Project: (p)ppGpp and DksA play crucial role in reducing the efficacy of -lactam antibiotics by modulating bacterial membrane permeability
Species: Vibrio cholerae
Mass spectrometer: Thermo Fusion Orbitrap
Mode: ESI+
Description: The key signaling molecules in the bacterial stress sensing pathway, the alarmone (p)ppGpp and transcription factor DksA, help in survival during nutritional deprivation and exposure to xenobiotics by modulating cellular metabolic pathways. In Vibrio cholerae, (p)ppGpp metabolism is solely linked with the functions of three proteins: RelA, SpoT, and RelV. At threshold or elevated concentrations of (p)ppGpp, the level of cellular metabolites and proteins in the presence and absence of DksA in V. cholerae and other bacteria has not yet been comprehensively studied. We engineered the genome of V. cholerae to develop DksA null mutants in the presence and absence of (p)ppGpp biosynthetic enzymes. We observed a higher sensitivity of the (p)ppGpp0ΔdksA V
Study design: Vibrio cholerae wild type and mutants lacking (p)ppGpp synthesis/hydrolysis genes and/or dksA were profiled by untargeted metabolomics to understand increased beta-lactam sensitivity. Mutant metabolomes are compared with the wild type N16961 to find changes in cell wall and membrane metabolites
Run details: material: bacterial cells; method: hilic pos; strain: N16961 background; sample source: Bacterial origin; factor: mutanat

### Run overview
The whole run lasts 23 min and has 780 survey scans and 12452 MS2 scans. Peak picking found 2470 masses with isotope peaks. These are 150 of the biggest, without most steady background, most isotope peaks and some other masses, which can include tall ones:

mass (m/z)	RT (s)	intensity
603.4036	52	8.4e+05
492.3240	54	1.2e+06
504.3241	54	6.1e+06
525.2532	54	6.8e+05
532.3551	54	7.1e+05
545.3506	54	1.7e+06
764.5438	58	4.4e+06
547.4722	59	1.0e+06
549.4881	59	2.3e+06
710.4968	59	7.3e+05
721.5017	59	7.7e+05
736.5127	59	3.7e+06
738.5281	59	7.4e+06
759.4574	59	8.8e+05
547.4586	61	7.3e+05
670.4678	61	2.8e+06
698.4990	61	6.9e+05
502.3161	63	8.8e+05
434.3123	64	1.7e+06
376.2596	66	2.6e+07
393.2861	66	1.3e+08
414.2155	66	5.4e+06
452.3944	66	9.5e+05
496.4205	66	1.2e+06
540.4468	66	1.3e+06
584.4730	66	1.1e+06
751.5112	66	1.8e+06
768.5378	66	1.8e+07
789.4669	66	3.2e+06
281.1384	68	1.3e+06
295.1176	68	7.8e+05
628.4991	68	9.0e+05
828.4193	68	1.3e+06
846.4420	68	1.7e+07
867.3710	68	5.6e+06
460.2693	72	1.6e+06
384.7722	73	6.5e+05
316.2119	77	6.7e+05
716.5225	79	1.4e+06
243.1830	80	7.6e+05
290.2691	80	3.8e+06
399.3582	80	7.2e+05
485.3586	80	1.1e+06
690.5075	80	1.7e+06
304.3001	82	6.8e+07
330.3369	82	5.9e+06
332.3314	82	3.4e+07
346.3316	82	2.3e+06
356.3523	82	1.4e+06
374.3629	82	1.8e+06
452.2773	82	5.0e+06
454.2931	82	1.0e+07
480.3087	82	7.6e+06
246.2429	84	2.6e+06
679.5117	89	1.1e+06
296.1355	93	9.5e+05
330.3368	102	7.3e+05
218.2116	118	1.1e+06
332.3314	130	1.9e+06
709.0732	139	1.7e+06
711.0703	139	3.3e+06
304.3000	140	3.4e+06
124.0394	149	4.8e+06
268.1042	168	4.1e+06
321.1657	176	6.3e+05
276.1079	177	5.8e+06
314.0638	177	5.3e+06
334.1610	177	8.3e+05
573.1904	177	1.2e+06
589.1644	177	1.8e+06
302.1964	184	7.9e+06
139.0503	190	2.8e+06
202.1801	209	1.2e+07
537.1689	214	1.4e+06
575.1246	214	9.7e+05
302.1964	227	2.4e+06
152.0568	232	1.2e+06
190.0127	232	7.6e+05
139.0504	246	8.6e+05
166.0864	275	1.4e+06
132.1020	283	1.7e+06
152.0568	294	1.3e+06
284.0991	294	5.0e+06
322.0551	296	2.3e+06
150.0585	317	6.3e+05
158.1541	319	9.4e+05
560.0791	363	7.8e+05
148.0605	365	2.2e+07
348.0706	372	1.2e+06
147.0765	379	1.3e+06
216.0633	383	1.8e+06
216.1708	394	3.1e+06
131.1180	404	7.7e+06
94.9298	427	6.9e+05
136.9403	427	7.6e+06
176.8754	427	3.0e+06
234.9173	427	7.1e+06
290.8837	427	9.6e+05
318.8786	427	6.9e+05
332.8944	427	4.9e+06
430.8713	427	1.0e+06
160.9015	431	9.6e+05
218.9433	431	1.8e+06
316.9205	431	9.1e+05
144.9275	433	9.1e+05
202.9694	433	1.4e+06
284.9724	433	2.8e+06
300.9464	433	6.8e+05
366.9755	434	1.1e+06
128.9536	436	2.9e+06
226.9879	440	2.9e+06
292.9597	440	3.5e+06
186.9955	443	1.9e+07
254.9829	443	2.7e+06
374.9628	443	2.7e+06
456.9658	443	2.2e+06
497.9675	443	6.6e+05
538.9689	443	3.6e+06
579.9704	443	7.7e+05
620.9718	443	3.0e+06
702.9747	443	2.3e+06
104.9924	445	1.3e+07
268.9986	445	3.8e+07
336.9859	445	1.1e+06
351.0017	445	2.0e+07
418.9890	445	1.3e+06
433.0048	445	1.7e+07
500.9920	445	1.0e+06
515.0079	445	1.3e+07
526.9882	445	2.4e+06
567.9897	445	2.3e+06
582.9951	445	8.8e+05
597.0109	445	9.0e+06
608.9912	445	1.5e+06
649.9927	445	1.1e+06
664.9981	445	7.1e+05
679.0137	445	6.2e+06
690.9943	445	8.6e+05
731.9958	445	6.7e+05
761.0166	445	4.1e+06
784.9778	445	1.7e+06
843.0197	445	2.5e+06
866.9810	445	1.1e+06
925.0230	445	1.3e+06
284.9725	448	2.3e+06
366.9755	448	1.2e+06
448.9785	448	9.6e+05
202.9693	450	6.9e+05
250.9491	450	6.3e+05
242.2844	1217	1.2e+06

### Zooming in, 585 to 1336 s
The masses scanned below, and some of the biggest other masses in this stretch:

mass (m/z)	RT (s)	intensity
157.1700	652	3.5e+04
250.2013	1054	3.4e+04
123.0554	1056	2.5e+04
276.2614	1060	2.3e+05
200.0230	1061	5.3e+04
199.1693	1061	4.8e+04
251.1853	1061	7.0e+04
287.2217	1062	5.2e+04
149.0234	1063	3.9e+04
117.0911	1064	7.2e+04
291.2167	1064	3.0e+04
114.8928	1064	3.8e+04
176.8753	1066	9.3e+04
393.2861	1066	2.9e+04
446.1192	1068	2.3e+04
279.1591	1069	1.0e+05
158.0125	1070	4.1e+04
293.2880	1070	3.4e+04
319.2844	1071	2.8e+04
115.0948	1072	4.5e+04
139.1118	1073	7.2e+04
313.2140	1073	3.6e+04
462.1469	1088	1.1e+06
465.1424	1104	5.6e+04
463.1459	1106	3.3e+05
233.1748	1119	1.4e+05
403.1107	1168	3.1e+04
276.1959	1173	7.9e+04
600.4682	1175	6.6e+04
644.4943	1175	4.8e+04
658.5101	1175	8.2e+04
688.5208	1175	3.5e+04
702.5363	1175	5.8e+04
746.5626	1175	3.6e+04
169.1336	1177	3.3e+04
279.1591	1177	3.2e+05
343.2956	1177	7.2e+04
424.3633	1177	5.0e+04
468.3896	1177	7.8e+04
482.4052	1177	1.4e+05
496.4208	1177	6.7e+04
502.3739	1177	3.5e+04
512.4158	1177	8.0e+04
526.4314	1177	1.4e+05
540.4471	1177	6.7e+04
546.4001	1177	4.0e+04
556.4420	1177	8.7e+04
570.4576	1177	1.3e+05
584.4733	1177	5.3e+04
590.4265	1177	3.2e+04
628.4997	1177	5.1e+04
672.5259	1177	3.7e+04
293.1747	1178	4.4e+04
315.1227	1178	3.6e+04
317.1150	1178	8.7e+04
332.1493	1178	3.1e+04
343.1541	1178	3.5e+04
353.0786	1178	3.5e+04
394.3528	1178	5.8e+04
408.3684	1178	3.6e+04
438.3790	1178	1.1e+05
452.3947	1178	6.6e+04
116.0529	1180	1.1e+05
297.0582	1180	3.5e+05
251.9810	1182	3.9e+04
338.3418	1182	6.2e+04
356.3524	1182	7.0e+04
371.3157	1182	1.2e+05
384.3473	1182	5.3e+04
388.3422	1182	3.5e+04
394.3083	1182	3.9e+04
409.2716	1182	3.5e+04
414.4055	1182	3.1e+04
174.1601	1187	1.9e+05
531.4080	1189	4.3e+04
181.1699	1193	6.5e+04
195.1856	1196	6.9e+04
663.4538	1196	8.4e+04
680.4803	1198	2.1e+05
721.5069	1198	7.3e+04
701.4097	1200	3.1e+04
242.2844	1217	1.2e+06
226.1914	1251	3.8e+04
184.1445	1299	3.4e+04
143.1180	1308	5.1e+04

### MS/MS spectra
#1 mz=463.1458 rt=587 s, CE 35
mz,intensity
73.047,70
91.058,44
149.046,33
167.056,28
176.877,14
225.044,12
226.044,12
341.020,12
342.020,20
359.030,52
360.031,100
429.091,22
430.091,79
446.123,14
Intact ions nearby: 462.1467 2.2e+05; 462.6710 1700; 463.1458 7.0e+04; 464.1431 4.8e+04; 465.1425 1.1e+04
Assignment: Reads as siloxane background ion.

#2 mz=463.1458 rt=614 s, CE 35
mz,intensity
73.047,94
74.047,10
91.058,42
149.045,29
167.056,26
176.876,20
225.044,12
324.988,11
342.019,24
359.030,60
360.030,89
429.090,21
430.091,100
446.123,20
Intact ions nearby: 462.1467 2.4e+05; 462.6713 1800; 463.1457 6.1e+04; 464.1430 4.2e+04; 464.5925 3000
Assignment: Reads as siloxane background ion.

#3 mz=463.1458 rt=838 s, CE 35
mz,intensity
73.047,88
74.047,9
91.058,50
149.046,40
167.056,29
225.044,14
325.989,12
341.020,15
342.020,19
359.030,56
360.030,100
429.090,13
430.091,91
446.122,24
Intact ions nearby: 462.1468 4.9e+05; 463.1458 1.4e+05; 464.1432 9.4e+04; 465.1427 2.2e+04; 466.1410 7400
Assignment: Reads as siloxane background ion.

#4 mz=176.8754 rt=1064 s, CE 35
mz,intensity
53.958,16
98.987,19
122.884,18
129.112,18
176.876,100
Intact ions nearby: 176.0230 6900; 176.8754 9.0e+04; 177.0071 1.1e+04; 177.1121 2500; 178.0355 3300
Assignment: Reads as inorganic or metal-containing ion.

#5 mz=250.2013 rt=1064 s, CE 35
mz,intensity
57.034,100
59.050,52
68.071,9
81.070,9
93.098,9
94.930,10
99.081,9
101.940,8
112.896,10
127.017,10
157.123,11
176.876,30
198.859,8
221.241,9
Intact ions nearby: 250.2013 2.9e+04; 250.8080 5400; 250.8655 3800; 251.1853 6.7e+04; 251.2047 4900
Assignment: Ion C12H28NO4+, likely [M+NH4]+ of C12H24O4; structure open. This scan alone may not settle the call.
Fragment ions: 57.034: C3H5O+; 59.050: C3H7O+; 81.070: C6H9+; 99.081: C6H11O+; 157.123: C9H17O2+
Chance of each structure for C12H24O4 [M+NH4]+: C=CCOCC(C)OCC(C)OCC(C)O 0.31; 2-[2-(2-prop-2-enoxypropoxy)propoxy]propan-1-ol, C=CCOC(C)COC(C)COC(C)CO 0.07; something else 0.62

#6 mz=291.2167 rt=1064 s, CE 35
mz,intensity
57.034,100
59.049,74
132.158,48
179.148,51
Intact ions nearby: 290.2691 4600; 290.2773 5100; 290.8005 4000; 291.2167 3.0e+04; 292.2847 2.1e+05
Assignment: Best ion formula, uncertain: C15H31O5+.
Fragment ions: 57.034: C3H5O+; 59.049: C3H7O+

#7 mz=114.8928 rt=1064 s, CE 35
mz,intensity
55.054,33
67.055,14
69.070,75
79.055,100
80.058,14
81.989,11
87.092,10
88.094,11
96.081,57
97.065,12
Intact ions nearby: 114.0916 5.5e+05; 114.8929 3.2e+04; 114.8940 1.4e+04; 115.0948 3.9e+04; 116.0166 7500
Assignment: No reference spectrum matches. No formula scored well. The spectrum may be mixed.

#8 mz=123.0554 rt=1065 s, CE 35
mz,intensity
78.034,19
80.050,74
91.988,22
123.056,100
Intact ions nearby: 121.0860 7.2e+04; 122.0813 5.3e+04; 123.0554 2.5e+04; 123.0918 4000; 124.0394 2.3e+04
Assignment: Ion C6H7N2O+, likely [M+H]+ of C6H6N2O; structure open.
Fragment ions: 78.034: C5H4N+ (loss of CH3NO); 80.050: C5H6N+ (loss of HNCO); 123.056: precursor
Chance of each structure for C6H6N2O [M+H]+: Nicotinamide, NC(=O)c1cccnc1 0.48; 4H-pyrrolo[1,2-e][1,2,5]oxadiazine, C1=NOc2cccn2C1 0.09; CC1=NNC(=O)C12C=C2 (in silico) 0.03; something else 0.40

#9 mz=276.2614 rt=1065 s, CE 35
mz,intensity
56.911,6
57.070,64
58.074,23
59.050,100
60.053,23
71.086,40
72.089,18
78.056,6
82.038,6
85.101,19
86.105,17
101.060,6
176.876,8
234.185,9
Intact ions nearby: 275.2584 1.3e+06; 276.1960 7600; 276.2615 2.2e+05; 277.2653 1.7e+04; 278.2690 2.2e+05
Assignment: Ion C16H35O3+, likely [M+H]+ of C16H34O3; structure open. The selected precursor is its M+1 isotope peak.

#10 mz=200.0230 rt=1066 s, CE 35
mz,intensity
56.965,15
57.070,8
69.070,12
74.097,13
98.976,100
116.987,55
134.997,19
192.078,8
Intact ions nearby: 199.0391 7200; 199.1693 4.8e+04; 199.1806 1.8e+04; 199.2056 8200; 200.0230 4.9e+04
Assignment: Reads as inorganic or metal-containing ion.

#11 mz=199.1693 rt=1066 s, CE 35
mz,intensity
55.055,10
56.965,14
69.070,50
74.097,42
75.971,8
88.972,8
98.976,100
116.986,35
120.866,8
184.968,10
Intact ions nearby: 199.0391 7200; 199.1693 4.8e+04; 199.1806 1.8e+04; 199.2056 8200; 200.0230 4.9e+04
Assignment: Best ion formula, uncertain: C12H23O2+. Some main peaks are unassigned, so the spectrum may be mixed.

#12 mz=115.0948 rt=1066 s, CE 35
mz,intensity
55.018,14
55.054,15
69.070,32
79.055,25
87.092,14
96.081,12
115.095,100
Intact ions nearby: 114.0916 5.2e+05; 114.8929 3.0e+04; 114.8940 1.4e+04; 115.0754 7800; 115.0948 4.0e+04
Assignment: [M+H]+ of C6H11NO; best candidate, uncertain: Caprolactam, OC1=NCCCCC1. The selected precursor is its M+1 isotope peak. The spectrum may be mixed.

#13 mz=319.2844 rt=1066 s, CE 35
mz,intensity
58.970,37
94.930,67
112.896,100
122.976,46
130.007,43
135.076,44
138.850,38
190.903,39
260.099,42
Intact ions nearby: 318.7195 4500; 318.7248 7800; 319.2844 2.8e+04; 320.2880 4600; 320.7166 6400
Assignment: Best ion formula, uncertain: C18H39O4+. Another ion of the same compound would help confirm this. Some main peaks are unassigned, so the spectrum may be mixed.

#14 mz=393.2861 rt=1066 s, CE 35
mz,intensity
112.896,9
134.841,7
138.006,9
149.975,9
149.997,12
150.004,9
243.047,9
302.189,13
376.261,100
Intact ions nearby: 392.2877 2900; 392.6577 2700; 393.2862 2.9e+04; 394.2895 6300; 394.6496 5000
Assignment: Best ion formula, uncertain: C21H37N4O3+. This scan alone may not settle the call.
Fragment ions: 302.189: C19H26O3+•; 376.261: C21H34N3O3+ (loss of NH3)

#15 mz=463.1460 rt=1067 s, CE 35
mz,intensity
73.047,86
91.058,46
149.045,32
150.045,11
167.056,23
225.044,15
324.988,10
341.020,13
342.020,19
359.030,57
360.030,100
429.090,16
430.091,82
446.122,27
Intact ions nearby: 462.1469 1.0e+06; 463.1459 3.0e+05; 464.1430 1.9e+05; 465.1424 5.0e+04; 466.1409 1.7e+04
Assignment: Reads as siloxane background ion.

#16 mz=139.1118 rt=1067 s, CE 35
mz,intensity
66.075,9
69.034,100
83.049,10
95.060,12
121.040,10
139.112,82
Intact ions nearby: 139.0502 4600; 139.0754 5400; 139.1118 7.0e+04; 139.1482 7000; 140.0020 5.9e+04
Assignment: Tentatively Isophorone, CC1=CC(=O)CC(C)(C)C1 or a related isomer (C9H14O, [M+H]+).
Fragment ions: 69.034: C4H5O+ (loss of C5H10); 83.049: C5H7O+ (loss of C4H8); 139.112: precursor
Chance of each structure for C9H14O [M+H]+: Isophorone, CC1=CC(=O)CC(C)(C)C1 0.48; Nona-2,5-dien-4-one, CC=CC(=O)C=CCCC 0.05; 3,5,6-trimethylcyclohex-2-en-1-one, CC1=CC(=O)C(C)C(C)C1 0.03; something else 0.44

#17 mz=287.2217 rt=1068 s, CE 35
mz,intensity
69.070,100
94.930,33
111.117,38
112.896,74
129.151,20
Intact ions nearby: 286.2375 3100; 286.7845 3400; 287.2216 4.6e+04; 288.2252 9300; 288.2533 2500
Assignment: Likely 2,2,4-Trimethyl-1,3-pentadienol diisobutyrate, CC(C)C(=O)OCC(C)(C)C(OC(=O)C(C)C)C(C)C (C16H30O4, [M+H]+).
Fragment ions: 69.070: C5H9+; 111.117: C8H15+
Chance of each structure for C16H30O4 [M+H]+: 2,2,4-Trimethyl-1,3-pentadienol diisobutyrate, CC(C)C(=O)OCC(C)(C)C(OC(=O)C(C)C)C(C)C 0.88; something else 0.12

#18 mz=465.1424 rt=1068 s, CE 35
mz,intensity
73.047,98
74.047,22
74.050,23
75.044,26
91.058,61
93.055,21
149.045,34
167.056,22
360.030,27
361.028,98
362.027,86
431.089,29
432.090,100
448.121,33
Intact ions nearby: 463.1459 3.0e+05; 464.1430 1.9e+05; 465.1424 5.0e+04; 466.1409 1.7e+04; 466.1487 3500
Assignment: Reads as metal adduct ion.

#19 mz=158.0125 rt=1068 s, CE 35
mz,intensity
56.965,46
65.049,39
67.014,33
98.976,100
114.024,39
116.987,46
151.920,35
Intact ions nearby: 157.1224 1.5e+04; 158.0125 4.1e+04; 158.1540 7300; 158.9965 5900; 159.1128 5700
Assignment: Reads as inorganic or metal-containing ion.

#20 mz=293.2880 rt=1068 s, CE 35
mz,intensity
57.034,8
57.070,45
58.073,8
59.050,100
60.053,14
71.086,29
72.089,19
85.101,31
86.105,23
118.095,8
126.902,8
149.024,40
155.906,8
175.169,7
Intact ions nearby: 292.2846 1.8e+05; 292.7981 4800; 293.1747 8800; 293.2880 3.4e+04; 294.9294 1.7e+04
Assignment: Ion C16H38NO3+, likely [M+NH4]+ of C16H34O3; structure open. The selected precursor is its M+1 isotope peak.

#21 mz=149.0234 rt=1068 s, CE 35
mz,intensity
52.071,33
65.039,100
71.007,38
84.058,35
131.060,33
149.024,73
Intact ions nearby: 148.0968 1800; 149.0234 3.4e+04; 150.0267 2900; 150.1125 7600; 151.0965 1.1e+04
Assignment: The ion is C8H5O3+.

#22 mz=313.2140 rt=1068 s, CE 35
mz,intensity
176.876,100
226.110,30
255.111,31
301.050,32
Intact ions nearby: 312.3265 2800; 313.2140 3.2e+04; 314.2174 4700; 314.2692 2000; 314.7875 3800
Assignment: The ion is C16H34KO3+. Another ion of the same compound would help confirm this. Some main peaks are unassigned, so the spectrum may be mixed.

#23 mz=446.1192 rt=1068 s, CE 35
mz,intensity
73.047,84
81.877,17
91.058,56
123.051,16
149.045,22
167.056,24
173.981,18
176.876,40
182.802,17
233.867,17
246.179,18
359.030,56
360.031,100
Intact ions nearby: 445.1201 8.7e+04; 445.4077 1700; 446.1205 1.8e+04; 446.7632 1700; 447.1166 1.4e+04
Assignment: Reads as siloxane background ion.

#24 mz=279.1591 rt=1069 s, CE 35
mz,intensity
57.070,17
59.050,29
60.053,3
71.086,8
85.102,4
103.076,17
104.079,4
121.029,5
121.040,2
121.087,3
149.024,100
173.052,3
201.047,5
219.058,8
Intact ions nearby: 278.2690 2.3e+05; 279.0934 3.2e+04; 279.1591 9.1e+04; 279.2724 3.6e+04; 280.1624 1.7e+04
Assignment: Ion C16H23O4+, likely [M+H]+ of C16H22O4; structure open. Class: Benzene and substituted derivatives.
Fragment ions: 57.070: C4H9+; 59.050: C3H7O+; 71.086: C5H11+; 85.102: C6H13+; 103.076: C5H11O2+; 121.029: C7H5O2+; 149.024: C8H5O3+

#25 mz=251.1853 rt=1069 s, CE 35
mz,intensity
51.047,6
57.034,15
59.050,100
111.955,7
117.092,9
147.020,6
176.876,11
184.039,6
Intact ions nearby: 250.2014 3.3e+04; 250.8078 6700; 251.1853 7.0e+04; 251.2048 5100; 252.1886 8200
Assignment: [M+H]+ of C12H26O5; best candidate, uncertain: Tetrapropylene glycol, CC(O)COC(C)COC(C)COC(C)CO. Class: Organooxygen compounds.
Fragment ions: 57.034: C3H5O+; 59.050: C3H7O+; 117.092: C6H13O2+
Chance of each structure for C12H26O5 [M+H]+: Tetrapropylene glycol, CC(O)COC(C)COC(C)COC(C)CO 0.53; CC(O)COC(C)COCC(C)OCC(C)O 0.06; 1-[2-[2-(2-hydroxypropoxy)propoxy]propoxy]propan-2-ol, CC(O)COCC(C)OCC(C)OCC(C)O 0.05; CC(O)COCC(C)OC(C)COCC(C)O 0.05; 3-[3-[3-(3-hydroxypropoxy)propoxy]propoxy]propan-1-ol, OCCCOCCCOCCCOCCCO 0.05; something else 0.26

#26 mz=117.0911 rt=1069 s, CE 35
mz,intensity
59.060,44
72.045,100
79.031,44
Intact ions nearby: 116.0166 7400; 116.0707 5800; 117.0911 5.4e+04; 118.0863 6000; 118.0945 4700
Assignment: Ion C6H13O2+, likely [M+H]+ of C6H12O2; structure open. Some main peaks are unassigned, so the spectrum may be mixed.

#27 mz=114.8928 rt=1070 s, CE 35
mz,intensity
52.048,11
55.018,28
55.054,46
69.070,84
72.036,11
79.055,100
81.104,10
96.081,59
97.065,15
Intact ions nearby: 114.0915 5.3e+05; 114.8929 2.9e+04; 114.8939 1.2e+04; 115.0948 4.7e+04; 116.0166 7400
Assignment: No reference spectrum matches. No formula scored well. The spectrum may be mixed.

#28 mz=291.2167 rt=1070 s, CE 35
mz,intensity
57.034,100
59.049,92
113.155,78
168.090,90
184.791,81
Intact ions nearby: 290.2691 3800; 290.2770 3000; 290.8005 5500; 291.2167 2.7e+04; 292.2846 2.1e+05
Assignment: Best ion formula, uncertain: C15H31O5+. Some main peaks are unassigned, so the spectrum may be mixed.

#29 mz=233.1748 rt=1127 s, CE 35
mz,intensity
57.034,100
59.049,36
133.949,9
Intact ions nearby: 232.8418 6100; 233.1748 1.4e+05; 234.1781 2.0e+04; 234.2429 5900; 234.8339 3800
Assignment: Best ion formula, uncertain: C12H25O4+.
Fragment ions: 57.034: C3H5O+; 59.049: C3H7O+

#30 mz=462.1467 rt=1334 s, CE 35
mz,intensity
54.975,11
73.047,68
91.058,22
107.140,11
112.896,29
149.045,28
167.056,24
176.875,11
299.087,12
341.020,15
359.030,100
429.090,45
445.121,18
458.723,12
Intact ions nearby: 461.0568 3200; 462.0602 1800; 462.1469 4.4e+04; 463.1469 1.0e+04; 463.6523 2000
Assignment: Reads as siloxane background ion.

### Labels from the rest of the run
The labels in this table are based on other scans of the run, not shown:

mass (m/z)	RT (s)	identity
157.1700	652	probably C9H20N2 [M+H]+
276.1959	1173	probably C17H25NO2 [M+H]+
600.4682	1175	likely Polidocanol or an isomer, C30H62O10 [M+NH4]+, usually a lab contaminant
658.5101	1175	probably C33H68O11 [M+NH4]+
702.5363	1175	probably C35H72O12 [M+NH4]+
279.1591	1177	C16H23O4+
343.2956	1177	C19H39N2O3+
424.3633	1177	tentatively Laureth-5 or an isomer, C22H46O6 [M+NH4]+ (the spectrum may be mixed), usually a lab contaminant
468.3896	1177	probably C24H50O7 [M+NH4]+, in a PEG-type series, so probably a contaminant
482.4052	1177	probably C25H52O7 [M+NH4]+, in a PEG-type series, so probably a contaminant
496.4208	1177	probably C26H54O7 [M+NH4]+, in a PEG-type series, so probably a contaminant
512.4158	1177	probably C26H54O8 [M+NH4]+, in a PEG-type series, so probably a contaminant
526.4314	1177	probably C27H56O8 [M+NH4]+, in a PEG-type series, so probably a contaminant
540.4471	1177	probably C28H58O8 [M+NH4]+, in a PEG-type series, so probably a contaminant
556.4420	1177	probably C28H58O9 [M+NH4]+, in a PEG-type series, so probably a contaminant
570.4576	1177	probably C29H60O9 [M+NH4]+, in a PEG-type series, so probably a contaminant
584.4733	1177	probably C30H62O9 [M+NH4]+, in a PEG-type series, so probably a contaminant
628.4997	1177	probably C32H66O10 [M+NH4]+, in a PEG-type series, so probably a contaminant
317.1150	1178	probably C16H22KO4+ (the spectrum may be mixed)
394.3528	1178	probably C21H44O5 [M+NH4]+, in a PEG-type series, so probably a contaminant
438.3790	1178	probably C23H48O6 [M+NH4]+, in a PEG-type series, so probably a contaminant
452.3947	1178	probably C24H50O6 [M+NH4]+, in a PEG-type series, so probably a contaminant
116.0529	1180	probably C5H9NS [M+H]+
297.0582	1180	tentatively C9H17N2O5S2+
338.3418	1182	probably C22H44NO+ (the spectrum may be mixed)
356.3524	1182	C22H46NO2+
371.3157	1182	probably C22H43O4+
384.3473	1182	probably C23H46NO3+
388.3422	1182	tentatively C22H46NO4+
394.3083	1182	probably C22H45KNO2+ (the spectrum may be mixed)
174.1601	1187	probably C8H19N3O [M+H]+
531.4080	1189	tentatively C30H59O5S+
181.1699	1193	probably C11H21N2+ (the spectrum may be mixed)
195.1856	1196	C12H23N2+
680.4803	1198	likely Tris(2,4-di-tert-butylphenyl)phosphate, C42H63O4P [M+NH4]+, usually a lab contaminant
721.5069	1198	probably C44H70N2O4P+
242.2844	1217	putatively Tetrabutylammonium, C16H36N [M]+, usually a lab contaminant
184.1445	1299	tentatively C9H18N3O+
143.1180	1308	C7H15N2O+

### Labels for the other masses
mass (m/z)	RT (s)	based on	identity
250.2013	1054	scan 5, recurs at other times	probably C12H24O4 [M+NH4]+ (perhaps background, or a peak's tail)
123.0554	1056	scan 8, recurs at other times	probably C6H6N2O [M+H]+ (perhaps background, or a peak's tail)
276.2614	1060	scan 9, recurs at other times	perhaps an isotope peak of C16H35O3+ (perhaps background, or a peak's tail)
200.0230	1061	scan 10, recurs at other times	probably an inorganic or metal-containing ion (perhaps background, or a peak's tail)
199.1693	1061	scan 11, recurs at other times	tentatively C12H23O2+ (the spectrum may be mixed) (perhaps background, or a peak's tail)
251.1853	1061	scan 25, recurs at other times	tentatively Tetrapropylene glycol, C12H26O5 [M+H]+, usually a lab contaminant (perhaps background, or a peak's tail)
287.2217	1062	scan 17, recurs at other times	likely 2,2,4-Trimethyl-1,3-pentadienol diisobutyrate, C16H30O4 [M+H]+, usually a lab contaminant (perhaps background, or a peak's tail)
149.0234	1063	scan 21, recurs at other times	probably C8H5O3+ (perhaps background, or a peak's tail)
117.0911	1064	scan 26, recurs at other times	probably C6H12O2 [M+H]+ (the spectrum may be mixed) (perhaps background, or a peak's tail)
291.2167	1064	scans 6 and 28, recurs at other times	tentatively C15H31O5+ (perhaps background, or a peak's tail)
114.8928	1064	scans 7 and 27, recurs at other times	unassigned (perhaps background, or a peak's tail)
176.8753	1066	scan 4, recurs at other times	probably an inorganic or metal-containing ion (perhaps background, or a peak's tail)
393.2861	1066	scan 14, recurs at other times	tentatively C21H37N4O3+ (perhaps background, or a peak's tail)
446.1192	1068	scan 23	probably a siloxane background ion
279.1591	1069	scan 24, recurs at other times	probably C16H22O4 [M+H]+ (perhaps background, or a peak's tail)
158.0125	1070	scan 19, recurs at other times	probably an inorganic or metal-containing ion (perhaps background, or a peak's tail)
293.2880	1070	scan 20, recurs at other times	perhaps an isotope peak of C16H38NO3+ (perhaps background, or a peak's tail)
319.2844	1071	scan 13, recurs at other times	tentatively C18H39O4+ (the spectrum may be mixed) (perhaps background, or a peak's tail)
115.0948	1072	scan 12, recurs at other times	perhaps an isotope peak of C6H12NO+ (perhaps background, or a peak's tail)
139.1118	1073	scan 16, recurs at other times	tentatively Isophorone or an isomer, C9H14O [M+H]+ (perhaps background, or a peak's tail)
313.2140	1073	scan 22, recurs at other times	probably C16H34KO3+ (the spectrum may be mixed) (perhaps background, or a peak's tail)
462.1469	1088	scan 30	probably a siloxane background ion
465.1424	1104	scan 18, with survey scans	probably an isotope peak of 462.1469
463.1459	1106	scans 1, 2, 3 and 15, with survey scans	probably an isotope peak of 462.1469
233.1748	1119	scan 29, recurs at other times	tentatively C12H25O4+ (perhaps background, or a peak's tail)
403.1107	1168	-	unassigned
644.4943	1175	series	likely a PEG-type polymer or detergent, one of a series 44.026 Da apart in neutral mass
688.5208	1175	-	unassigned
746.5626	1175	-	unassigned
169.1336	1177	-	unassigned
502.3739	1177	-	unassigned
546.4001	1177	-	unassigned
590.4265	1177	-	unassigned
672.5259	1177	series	likely a PEG-type polymer or detergent, one of a series 44.026 Da apart in neutral mass
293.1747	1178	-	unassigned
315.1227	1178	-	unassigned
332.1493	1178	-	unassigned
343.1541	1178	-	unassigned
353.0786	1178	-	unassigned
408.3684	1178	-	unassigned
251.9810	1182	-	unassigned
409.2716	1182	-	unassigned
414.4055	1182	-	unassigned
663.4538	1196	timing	probably [M+H]+ of the molecule that gives 680.4803 (likely Tris(2,4-di-tert-butylphenyl)phosphate), usually a lab contaminant
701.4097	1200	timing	probably [M+K]+ of the molecule that gives 680.4803 (likely Tris(2,4-di-tert-butylphenyl)phosphate), usually a lab contaminant
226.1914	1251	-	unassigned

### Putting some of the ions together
- At 1198 s, 3 masses probably come from one molecule, likely Tris(2,4-di-tert-butylphenyl)phosphate (C42H63O4P), usually a lab contaminant: 680.4803 [M+NH4]+, 663.4538 [M+H]+ and 701.4097 [M+K]+.